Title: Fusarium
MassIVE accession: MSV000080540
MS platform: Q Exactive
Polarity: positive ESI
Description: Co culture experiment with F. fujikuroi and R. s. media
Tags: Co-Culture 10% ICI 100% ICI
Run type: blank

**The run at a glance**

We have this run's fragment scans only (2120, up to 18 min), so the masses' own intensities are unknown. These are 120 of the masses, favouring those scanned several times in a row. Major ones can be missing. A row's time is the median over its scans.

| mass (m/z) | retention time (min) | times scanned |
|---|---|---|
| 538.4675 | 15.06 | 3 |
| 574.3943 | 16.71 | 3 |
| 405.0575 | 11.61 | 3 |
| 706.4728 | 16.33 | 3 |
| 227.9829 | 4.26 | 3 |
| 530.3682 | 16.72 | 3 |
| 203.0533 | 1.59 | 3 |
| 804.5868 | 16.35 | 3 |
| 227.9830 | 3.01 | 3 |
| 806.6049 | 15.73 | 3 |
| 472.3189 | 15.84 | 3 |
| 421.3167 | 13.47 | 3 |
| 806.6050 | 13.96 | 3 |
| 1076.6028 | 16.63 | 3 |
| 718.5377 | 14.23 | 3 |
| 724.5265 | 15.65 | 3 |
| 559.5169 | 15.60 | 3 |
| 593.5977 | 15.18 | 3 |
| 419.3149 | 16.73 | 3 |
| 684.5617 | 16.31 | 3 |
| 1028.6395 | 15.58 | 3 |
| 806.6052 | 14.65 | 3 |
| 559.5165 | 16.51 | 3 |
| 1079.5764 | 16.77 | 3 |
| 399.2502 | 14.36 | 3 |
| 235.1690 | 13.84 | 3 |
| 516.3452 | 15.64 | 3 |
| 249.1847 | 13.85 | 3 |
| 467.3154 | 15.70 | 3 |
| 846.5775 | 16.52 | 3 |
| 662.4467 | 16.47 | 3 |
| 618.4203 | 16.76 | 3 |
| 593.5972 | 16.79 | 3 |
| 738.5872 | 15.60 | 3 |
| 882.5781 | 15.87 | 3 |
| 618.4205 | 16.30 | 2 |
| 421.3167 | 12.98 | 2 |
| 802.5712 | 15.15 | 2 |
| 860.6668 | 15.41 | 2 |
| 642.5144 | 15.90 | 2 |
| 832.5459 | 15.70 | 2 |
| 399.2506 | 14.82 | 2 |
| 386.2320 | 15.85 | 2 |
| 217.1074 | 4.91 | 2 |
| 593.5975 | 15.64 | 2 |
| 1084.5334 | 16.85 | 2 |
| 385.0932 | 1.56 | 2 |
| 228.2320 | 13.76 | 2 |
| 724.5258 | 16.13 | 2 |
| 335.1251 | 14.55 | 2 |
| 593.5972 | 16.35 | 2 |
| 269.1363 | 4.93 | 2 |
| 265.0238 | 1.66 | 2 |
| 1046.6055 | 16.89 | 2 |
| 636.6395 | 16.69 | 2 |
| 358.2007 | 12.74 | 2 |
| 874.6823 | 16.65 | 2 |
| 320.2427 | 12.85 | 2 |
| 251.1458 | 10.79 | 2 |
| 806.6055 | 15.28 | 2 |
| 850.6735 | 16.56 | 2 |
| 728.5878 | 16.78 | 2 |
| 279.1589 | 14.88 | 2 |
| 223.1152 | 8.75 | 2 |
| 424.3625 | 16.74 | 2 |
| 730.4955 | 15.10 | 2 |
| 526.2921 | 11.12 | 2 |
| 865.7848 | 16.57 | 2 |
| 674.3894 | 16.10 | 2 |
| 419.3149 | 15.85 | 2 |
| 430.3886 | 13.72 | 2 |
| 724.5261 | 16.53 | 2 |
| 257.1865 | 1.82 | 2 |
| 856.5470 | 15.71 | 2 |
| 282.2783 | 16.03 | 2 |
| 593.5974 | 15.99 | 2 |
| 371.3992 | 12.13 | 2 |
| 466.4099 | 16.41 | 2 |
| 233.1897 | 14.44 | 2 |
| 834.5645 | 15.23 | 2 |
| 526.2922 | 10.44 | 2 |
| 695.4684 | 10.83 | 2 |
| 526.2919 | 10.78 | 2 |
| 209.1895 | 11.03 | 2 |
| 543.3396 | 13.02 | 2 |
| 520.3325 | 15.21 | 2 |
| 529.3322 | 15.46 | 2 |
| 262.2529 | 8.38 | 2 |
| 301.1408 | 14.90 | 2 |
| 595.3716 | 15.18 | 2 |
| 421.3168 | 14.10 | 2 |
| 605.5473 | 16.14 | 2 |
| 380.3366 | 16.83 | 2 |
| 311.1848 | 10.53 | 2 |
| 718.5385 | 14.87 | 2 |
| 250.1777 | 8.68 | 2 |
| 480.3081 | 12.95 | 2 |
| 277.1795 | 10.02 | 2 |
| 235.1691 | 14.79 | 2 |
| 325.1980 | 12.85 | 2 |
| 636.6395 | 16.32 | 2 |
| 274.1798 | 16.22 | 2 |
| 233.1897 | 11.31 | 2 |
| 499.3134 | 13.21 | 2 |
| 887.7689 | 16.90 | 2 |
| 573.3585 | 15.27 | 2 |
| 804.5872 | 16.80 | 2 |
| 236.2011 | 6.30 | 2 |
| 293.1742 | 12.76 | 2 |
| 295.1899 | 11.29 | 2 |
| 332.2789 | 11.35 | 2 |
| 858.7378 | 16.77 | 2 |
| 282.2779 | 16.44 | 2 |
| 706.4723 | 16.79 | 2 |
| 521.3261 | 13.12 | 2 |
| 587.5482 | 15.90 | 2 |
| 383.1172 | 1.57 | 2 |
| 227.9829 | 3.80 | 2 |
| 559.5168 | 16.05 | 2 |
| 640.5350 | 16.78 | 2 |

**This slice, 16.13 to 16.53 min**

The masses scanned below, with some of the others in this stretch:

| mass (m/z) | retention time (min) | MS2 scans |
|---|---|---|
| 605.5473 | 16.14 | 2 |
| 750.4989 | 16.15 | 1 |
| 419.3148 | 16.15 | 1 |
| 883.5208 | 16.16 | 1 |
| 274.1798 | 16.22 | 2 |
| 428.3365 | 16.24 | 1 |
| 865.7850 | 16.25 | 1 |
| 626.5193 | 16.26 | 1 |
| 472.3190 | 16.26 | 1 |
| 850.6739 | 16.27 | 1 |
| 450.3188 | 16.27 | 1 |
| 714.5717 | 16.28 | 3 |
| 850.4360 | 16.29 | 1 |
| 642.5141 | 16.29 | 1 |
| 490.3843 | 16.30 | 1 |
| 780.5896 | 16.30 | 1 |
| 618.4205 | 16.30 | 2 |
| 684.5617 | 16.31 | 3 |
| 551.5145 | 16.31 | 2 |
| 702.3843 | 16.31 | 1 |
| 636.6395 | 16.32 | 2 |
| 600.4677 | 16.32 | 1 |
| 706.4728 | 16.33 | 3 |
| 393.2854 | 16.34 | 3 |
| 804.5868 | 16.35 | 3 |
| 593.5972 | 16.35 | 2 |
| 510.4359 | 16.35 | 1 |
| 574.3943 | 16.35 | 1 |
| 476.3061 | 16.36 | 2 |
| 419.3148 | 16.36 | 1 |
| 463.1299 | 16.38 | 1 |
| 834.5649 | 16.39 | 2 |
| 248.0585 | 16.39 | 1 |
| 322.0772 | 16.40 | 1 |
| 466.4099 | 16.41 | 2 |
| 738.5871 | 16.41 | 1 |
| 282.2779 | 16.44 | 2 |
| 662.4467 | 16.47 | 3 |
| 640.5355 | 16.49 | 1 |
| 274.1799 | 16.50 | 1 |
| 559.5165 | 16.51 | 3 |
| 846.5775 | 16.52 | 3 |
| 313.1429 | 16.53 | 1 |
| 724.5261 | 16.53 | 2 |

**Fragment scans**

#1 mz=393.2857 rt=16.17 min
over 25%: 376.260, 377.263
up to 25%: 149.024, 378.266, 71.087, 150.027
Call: Ion formula probably C21H37N4O3+.
Chance of each structure for C21H33N3O3 [M+NH4]+:
0.25 CC(C)(C)C(=O)Nc1cc(NC(=O)C(C)(C)C)cc(NC(=O)C(C)(C)C)c1
0.75 not listed
Assigned peaks:
149.024 = C8H5O3+
376.260 = C21H34N3O3+ (NH3 lost)

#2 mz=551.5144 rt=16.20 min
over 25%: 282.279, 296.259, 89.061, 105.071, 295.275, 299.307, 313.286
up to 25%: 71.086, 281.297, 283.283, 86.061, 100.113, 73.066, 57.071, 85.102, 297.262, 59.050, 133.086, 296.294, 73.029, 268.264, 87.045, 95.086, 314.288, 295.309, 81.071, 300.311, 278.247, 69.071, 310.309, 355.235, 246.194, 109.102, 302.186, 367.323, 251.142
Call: Fragments with one fitting formula: 133.086 C6H13O3+, 105.071 C8H9+, 100.113 C6H14N+, 95.086 C7H11+, 89.061 C4H9O2+, 87.045 C4H7O2+, 86.061 C4H8NO+, 85.102 C6H13+, 73.029 C3H5O2+, 71.086 C5H11+, 59.050 C3H7O+, 57.071 C4H9+.

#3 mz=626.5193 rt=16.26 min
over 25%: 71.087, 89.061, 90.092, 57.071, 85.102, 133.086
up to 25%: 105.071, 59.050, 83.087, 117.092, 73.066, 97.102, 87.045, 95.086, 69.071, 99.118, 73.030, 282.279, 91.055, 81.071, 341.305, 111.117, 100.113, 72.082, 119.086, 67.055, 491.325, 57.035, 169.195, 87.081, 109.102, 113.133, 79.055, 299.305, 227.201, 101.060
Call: The ion is C33H72NO9+.
Assigned peaks:
57.035 = C3H5O+
57.071 = C4H9+
59.050 = C3H7O+
67.055 = C5H7+
69.071 = C5H9+
71.087 = C5H11+
73.030 = C3H5O2+
73.066 = C4H9O+
79.055 = C6H7+
81.071 = C6H9+
83.087 = C6H11+
85.102 = C6H13+
87.045 = C4H7O2+
87.081 = C5H11O+
91.055 = C7H7+
95.086 = C7H11+
97.102 = C7H13+
99.118 = C7H15+
105.071 = C8H9+
109.102 = C8H13+
111.117 = C8H15+
113.133 = C8H17+
117.092 = C6H13O2+
119.086 = C9H11+
169.195 = C12H25+
282.279 = C18H36NO+
341.305 = C21H41O3+

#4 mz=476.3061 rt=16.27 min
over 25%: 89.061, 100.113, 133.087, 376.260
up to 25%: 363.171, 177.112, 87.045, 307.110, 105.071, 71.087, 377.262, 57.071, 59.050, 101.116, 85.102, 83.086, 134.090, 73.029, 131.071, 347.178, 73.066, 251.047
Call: The ion is C20H46NO11+. Class: Organooxygen compounds.
Assigned peaks:
57.071 = C4H9+
59.050 = C3H7O+
71.087 = C5H11+
73.029 = C3H5O2+
83.086 = C6H11+
85.102 = C6H13+
87.045 = C4H7O2+
89.061 = C4H9O2+
105.071 = C8H9+
131.071 = C6H11O3+
133.087 = C6H13O3+
177.112 = C8H17O4+

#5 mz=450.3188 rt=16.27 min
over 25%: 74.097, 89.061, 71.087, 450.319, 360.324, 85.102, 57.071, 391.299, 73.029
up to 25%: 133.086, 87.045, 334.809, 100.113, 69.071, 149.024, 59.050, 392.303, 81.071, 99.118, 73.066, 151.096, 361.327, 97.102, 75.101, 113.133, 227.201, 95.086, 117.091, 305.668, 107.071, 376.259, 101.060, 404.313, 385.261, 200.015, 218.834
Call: Ion formula probably C24H45NNaO5+. This ion alone may not settle the call.
Assigned peaks:
57.071 = C4H9+
59.050 = C3H7O+
69.071 = C5H9+
71.087 = C5H11+
73.029 = C3H5O2+
73.066 = C4H9O+
74.097 = C4H12N+
81.071 = C6H9+
85.102 = C6H13+
87.045 = C4H7O2+
95.086 = C7H11+
97.102 = C7H13+
99.118 = C7H15+
100.113 = C6H14N+
101.060 = C5H9O2+
107.071 = C4H11O3+
113.133 = C8H17+
117.091 = C6H13O2+
149.024 = C8H5O3+
151.096 = C6H15O4+
227.201 = C14H27O2+
360.324 = C22H43NNaO+ (C2H2O4 lost)
450.319 = precursor

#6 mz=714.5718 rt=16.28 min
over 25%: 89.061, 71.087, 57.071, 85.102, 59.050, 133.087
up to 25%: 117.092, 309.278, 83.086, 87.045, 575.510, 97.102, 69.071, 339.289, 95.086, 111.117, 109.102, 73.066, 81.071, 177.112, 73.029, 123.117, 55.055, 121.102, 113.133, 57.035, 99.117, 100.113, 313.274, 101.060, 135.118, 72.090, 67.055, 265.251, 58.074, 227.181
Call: C37H80NO11+; most likely C37H76O11 as [M+NH4]+. No structure assigned.
Chance of each structure for C37H76O11 [M+NH4]+:
0.10 CCCCCCCCCCCCCCCCCOCCOCCOCCOCCOCCOCCOCCOCCOCCOCCO
0.90 not listed
Assigned peaks:
55.055 = C4H7+
57.035 = C3H5O+
57.071 = C4H9+
59.050 = C3H7O+
69.071 = C5H9+
71.087 = C5H11+
73.029 = C3H5O2+
73.066 = C4H9O+
81.071 = C6H9+
83.086 = C6H11+
85.102 = C6H13+
87.045 = C4H7O2+
95.086 = C7H11+
97.102 = C7H13+
99.117 = C7H15+
101.060 = C5H9O2+
109.102 = C8H13+
111.117 = C8H15+
113.133 = C8H17+
117.092 = C6H13O2+
121.102 = C9H13+
123.117 = C9H15+
309.278 = C20H37O2+
313.274 = C19H37O3+
339.289 = C21H39O3+

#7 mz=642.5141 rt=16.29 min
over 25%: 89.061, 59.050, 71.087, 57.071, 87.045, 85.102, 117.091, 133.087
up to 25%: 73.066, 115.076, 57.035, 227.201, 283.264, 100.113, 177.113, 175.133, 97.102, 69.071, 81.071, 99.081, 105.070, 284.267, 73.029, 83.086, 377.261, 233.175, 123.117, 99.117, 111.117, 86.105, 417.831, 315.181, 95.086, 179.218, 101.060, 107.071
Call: C33H72NO10+; most likely C33H68O10 as [M+NH4]+. No structure assigned.
Chance of each structure for C33H68O10 [M+NH4]+:
0.15 CCCCCCCCCCCCOCC(C)OCC(C)OCC(C)OCCOCCOCCOCCOCCOCCO
0.06 CCCCCCCCCCCCCOCC(C)OCC(C)OCCOCCOCCOCCOCCOCCOCCO
0.79 not listed
Assigned peaks:
57.035 = C3H5O+
57.071 = C4H9+
59.050 = C3H7O+
69.071 = C5H9+
71.087 = C5H11+
73.029 = C3H5O2+
73.066 = C4H9O+
81.071 = C6H9+
83.086 = C6H11+
85.102 = C6H13+
87.045 = C4H7O2+
89.061 = C4H9O2+
97.102 = C7H13+
99.081 = C6H11O+
105.070 = C8H9+
115.076 = C6H11O2+
117.091 = C6H13O2+
133.087 = C6H13O3+
175.133 = C9H19O3+
177.113 = C8H17O4+
227.201 = C14H27O2+
283.264 = C18H35O2+

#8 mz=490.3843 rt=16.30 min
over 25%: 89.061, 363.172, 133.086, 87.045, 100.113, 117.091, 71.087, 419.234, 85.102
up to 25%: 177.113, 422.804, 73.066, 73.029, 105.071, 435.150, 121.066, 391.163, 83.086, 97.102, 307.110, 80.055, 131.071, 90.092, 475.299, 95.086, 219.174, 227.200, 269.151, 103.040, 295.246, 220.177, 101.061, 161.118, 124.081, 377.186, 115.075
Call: Fragments with one fitting formula: 133.086 C6H13O3+, 131.071 C6H11O3+, 121.066 C8H9O+, 117.091 C6H13O2+, 105.071 C8H9+, 100.113 C6H14N+, 97.102 C7H13+, 90.092 C4H12NO+, 89.061 C4H9O2+, 87.045 C4H7O2+, 85.102 C6H13+, 83.086 C6H11+, 73.066 C4H9O+, 73.029 C3H5O2+, 71.087 C5H11+.

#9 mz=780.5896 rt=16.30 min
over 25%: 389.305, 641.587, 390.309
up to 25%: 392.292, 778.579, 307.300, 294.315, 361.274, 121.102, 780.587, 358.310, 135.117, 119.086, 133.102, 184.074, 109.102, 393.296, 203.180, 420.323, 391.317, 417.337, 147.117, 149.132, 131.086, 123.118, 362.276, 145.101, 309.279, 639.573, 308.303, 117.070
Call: The ion is C45H83NO7P+.
Assigned peaks:
109.102 = C8H13+
119.086 = C9H11+
121.102 = C9H13+
133.102 = C10H13+
135.117 = C10H15+
184.074 = C5H15NO4P+
203.180 = C15H23+
294.315 = C20H40N+
307.300 = C21H39O+
358.310 = C24H40NO+
361.274 = C23H37O3+
389.305 = C25H41O3+
392.292 = C20H43NO4P+
420.323 = C22H47NO4P+
641.587 = C43H77O3+
780.587 = precursor

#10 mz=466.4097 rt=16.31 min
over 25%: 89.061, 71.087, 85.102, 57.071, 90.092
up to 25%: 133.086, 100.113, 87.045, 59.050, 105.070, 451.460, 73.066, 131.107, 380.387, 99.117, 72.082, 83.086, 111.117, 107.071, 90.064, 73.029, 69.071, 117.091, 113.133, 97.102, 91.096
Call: The ion is C25H56NO6+.
Assigned peaks:
57.071 = C4H9+
59.050 = C3H7O+
69.071 = C5H9+
71.087 = C5H11+
73.029 = C3H5O2+
73.066 = C4H9O+
83.086 = C6H11+
85.102 = C6H13+
87.045 = C4H7O2+
99.117 = C7H15+
105.070 = C8H9+
107.071 = C4H11O3+
111.117 = C8H15+
131.107 = C7H15O2+

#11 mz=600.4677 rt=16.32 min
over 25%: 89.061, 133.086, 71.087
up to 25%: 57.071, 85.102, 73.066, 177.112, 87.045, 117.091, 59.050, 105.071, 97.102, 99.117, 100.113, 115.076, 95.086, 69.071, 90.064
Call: C30H62O10, seen as [M+NH4]+. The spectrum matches Polidocanol, CCCCCCCCCCCCOCCOCCOCCOCCOCCOCCOCCOCCOCCO (MSI level 2). The spectrum does not place double bonds or branches.
Assigned peaks:
57.071 = C4H9+
69.071 = C5H9+
71.087 = C5H11+
73.066 = C4H9O+
85.102 = C6H13+
87.045 = C4H7O2+
89.061 = C4H9O2+
97.102 = C7H13+
99.117 = C7H15+
117.091 = C6H13O2+
133.086 = C6H13O3+
177.112 = C8H17O4+

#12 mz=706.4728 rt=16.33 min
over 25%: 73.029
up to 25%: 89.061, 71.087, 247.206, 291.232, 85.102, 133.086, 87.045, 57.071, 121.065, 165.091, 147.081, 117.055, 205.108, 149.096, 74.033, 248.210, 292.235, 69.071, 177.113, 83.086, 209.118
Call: C36H68NO12+; most likely C36H64O12 as [M+NH4]+. No structure assigned.
Chance of each structure for C36H64O12 [M+NH4]+:
0.15 CCCCCCCCCc1ccc(OCCOCCOCCOCCOCCOCCOCCOCCOCCOCCOC=O)cc1 (in silico)
0.08 CCCCCCCCCc1ccc(OCCOCCOCCOCCOCCOCCOCCOCCOCCOCC(=O)OC)cc1
0.07 CCCCCCCCCc1ccc(OCCOCCOCCOCCOCCOCCOCCOCCOCCOCCC(=O)O)cc1
0.70 not listed
Assigned peaks:
57.071 = C4H9+
71.087 = C5H11+
73.029 = C3H5O2+
85.102 = C6H13+
87.045 = C4H7O2+
89.061 = C4H9O2+
121.065 = C8H9O+
133.086 = C6H13O3+
147.081 = C10H11O+
165.091 = C10H13O2+
247.206 = C17H27O+
291.232 = C19H31O2+

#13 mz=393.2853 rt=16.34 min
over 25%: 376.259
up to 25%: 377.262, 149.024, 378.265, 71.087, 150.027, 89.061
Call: Ion formula probably C21H37N4O3+.
Chance of each structure for C21H33N3O3 [M+NH4]+:
0.25 CC(C)(C)C(=O)Nc1cc(NC(=O)C(C)(C)C)cc(NC(=O)C(C)(C)C)c1
0.75 not listed
Assigned peaks:
149.024 = C8H5O3+
376.259 = C21H34N3O3+ (NH3 lost)

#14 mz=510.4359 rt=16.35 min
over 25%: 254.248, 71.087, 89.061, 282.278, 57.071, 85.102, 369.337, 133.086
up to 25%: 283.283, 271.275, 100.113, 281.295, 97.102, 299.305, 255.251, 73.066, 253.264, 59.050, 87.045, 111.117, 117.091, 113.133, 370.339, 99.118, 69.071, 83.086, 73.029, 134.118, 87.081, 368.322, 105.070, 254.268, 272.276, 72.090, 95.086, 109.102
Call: The ion is C27H60NO7+.
Assigned peaks:
57.071 = C4H9+
59.050 = C3H7O+
69.071 = C5H9+
71.087 = C5H11+
73.029 = C3H5O2+
73.066 = C4H9O+
83.086 = C6H11+
85.102 = C6H13+
87.045 = C4H7O2+
87.081 = C5H11O+
97.102 = C7H13+
99.118 = C7H15+
105.070 = C8H9+
111.117 = C8H15+
113.133 = C8H17+
117.091 = C6H13O2+
254.248 = C16H32NO+

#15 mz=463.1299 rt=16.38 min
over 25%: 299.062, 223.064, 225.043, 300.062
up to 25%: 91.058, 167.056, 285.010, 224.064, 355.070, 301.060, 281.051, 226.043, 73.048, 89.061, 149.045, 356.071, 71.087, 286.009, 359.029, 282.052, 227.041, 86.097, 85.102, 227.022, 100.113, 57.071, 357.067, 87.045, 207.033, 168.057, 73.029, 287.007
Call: Reads as siloxane background ion.

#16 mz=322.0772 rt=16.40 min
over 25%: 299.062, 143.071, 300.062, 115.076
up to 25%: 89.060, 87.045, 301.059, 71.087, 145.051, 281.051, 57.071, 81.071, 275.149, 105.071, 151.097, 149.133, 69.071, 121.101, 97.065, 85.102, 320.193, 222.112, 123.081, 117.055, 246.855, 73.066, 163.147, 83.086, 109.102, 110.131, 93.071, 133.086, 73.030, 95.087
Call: Reads as siloxane background ion.

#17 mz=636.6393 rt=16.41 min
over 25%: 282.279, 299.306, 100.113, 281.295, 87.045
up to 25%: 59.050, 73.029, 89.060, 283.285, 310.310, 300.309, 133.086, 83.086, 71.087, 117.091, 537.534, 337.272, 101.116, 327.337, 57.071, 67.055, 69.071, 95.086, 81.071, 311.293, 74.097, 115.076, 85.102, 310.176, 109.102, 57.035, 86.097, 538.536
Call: Fragments with one fitting formula: 100.113 C6H14N+, 89.060 C4H9O2+, 87.045 C4H7O2+, 83.086 C6H11+, 73.029 C3H5O2+, 71.087 C5H11+. Candidate ion formulas, none certain: C40H82N3O2+, score 0.20.

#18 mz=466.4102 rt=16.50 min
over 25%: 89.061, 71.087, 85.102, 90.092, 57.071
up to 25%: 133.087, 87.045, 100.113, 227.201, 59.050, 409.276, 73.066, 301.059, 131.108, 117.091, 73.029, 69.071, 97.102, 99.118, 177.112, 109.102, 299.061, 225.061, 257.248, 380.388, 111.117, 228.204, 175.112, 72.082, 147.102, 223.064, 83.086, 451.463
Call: The ion is C25H56NO6+.
Assigned peaks:
57.071 = C4H9+
59.050 = C3H7O+
69.071 = C5H9+
71.087 = C5H11+
73.029 = C3H5O2+
73.066 = C4H9O+
85.102 = C6H13+
87.045 = C4H7O2+
97.102 = C7H13+
99.118 = C7H15+
109.102 = C8H13+
117.091 = C6H13O2+
131.108 = C7H15O2+
227.201 = C14H27O2+

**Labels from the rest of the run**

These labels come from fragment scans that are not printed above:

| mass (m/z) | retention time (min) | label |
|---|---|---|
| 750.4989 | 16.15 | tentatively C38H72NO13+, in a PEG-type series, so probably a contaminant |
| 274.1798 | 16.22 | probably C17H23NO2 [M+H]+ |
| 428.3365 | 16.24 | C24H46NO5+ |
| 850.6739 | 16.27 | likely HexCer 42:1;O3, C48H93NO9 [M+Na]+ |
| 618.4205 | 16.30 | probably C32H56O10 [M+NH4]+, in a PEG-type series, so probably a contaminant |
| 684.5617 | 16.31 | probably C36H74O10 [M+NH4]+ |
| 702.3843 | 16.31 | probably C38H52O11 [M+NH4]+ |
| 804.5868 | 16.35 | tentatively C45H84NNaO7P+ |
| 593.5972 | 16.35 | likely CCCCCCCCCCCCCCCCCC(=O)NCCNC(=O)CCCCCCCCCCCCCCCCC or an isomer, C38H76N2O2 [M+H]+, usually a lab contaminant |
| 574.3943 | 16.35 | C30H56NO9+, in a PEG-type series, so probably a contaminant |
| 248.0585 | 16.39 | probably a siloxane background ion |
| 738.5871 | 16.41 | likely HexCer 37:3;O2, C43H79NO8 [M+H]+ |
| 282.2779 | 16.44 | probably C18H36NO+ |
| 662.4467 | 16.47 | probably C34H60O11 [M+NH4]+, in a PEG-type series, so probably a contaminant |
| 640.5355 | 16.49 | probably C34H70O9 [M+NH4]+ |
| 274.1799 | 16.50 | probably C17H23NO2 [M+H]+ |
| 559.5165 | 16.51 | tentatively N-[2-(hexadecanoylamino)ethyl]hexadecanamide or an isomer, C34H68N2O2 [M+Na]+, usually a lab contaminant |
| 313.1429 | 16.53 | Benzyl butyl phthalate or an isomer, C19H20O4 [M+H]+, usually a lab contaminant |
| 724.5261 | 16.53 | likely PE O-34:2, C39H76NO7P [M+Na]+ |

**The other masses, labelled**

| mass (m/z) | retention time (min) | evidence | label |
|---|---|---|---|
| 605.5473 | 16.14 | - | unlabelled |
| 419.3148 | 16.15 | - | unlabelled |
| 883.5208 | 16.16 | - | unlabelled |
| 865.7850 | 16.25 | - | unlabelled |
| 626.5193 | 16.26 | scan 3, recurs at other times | C33H72NO9+ (perhaps background, or a peak's tail) |
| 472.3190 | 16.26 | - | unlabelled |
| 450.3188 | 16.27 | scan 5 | tentatively C24H45NNaO5+ |
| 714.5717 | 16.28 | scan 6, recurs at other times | probably C37H76O11 [M+NH4]+ (perhaps background, or a peak's tail) |
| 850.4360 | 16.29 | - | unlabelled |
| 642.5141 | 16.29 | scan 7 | probably C33H68O10 [M+NH4]+ |
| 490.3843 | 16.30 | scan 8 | unlabelled |
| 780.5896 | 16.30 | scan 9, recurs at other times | C45H83NO7P+ (perhaps background, or a peak's tail) |
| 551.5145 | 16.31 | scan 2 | unlabelled |
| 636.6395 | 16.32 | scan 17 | unlabelled |
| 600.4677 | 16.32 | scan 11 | putatively Polidocanol or an isomer, C30H62O10 [M+NH4]+, usually a lab contaminant |
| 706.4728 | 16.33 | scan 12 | probably C36H64O12 [M+NH4]+, in a PEG-type series, so probably a contaminant |
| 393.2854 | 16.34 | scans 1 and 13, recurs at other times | tentatively C21H37N4O3+ (perhaps background, or a peak's tail) |
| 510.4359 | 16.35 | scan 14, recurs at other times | C27H60NO7+ (perhaps background, or a peak's tail) |
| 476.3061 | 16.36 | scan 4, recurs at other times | C20H46NO11+ (perhaps background, or a peak's tail) |
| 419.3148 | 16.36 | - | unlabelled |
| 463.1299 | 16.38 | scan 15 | probably a siloxane background ion |
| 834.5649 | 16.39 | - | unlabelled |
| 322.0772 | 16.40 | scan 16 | probably a siloxane background ion |
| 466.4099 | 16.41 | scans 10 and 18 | C25H56NO6+ |
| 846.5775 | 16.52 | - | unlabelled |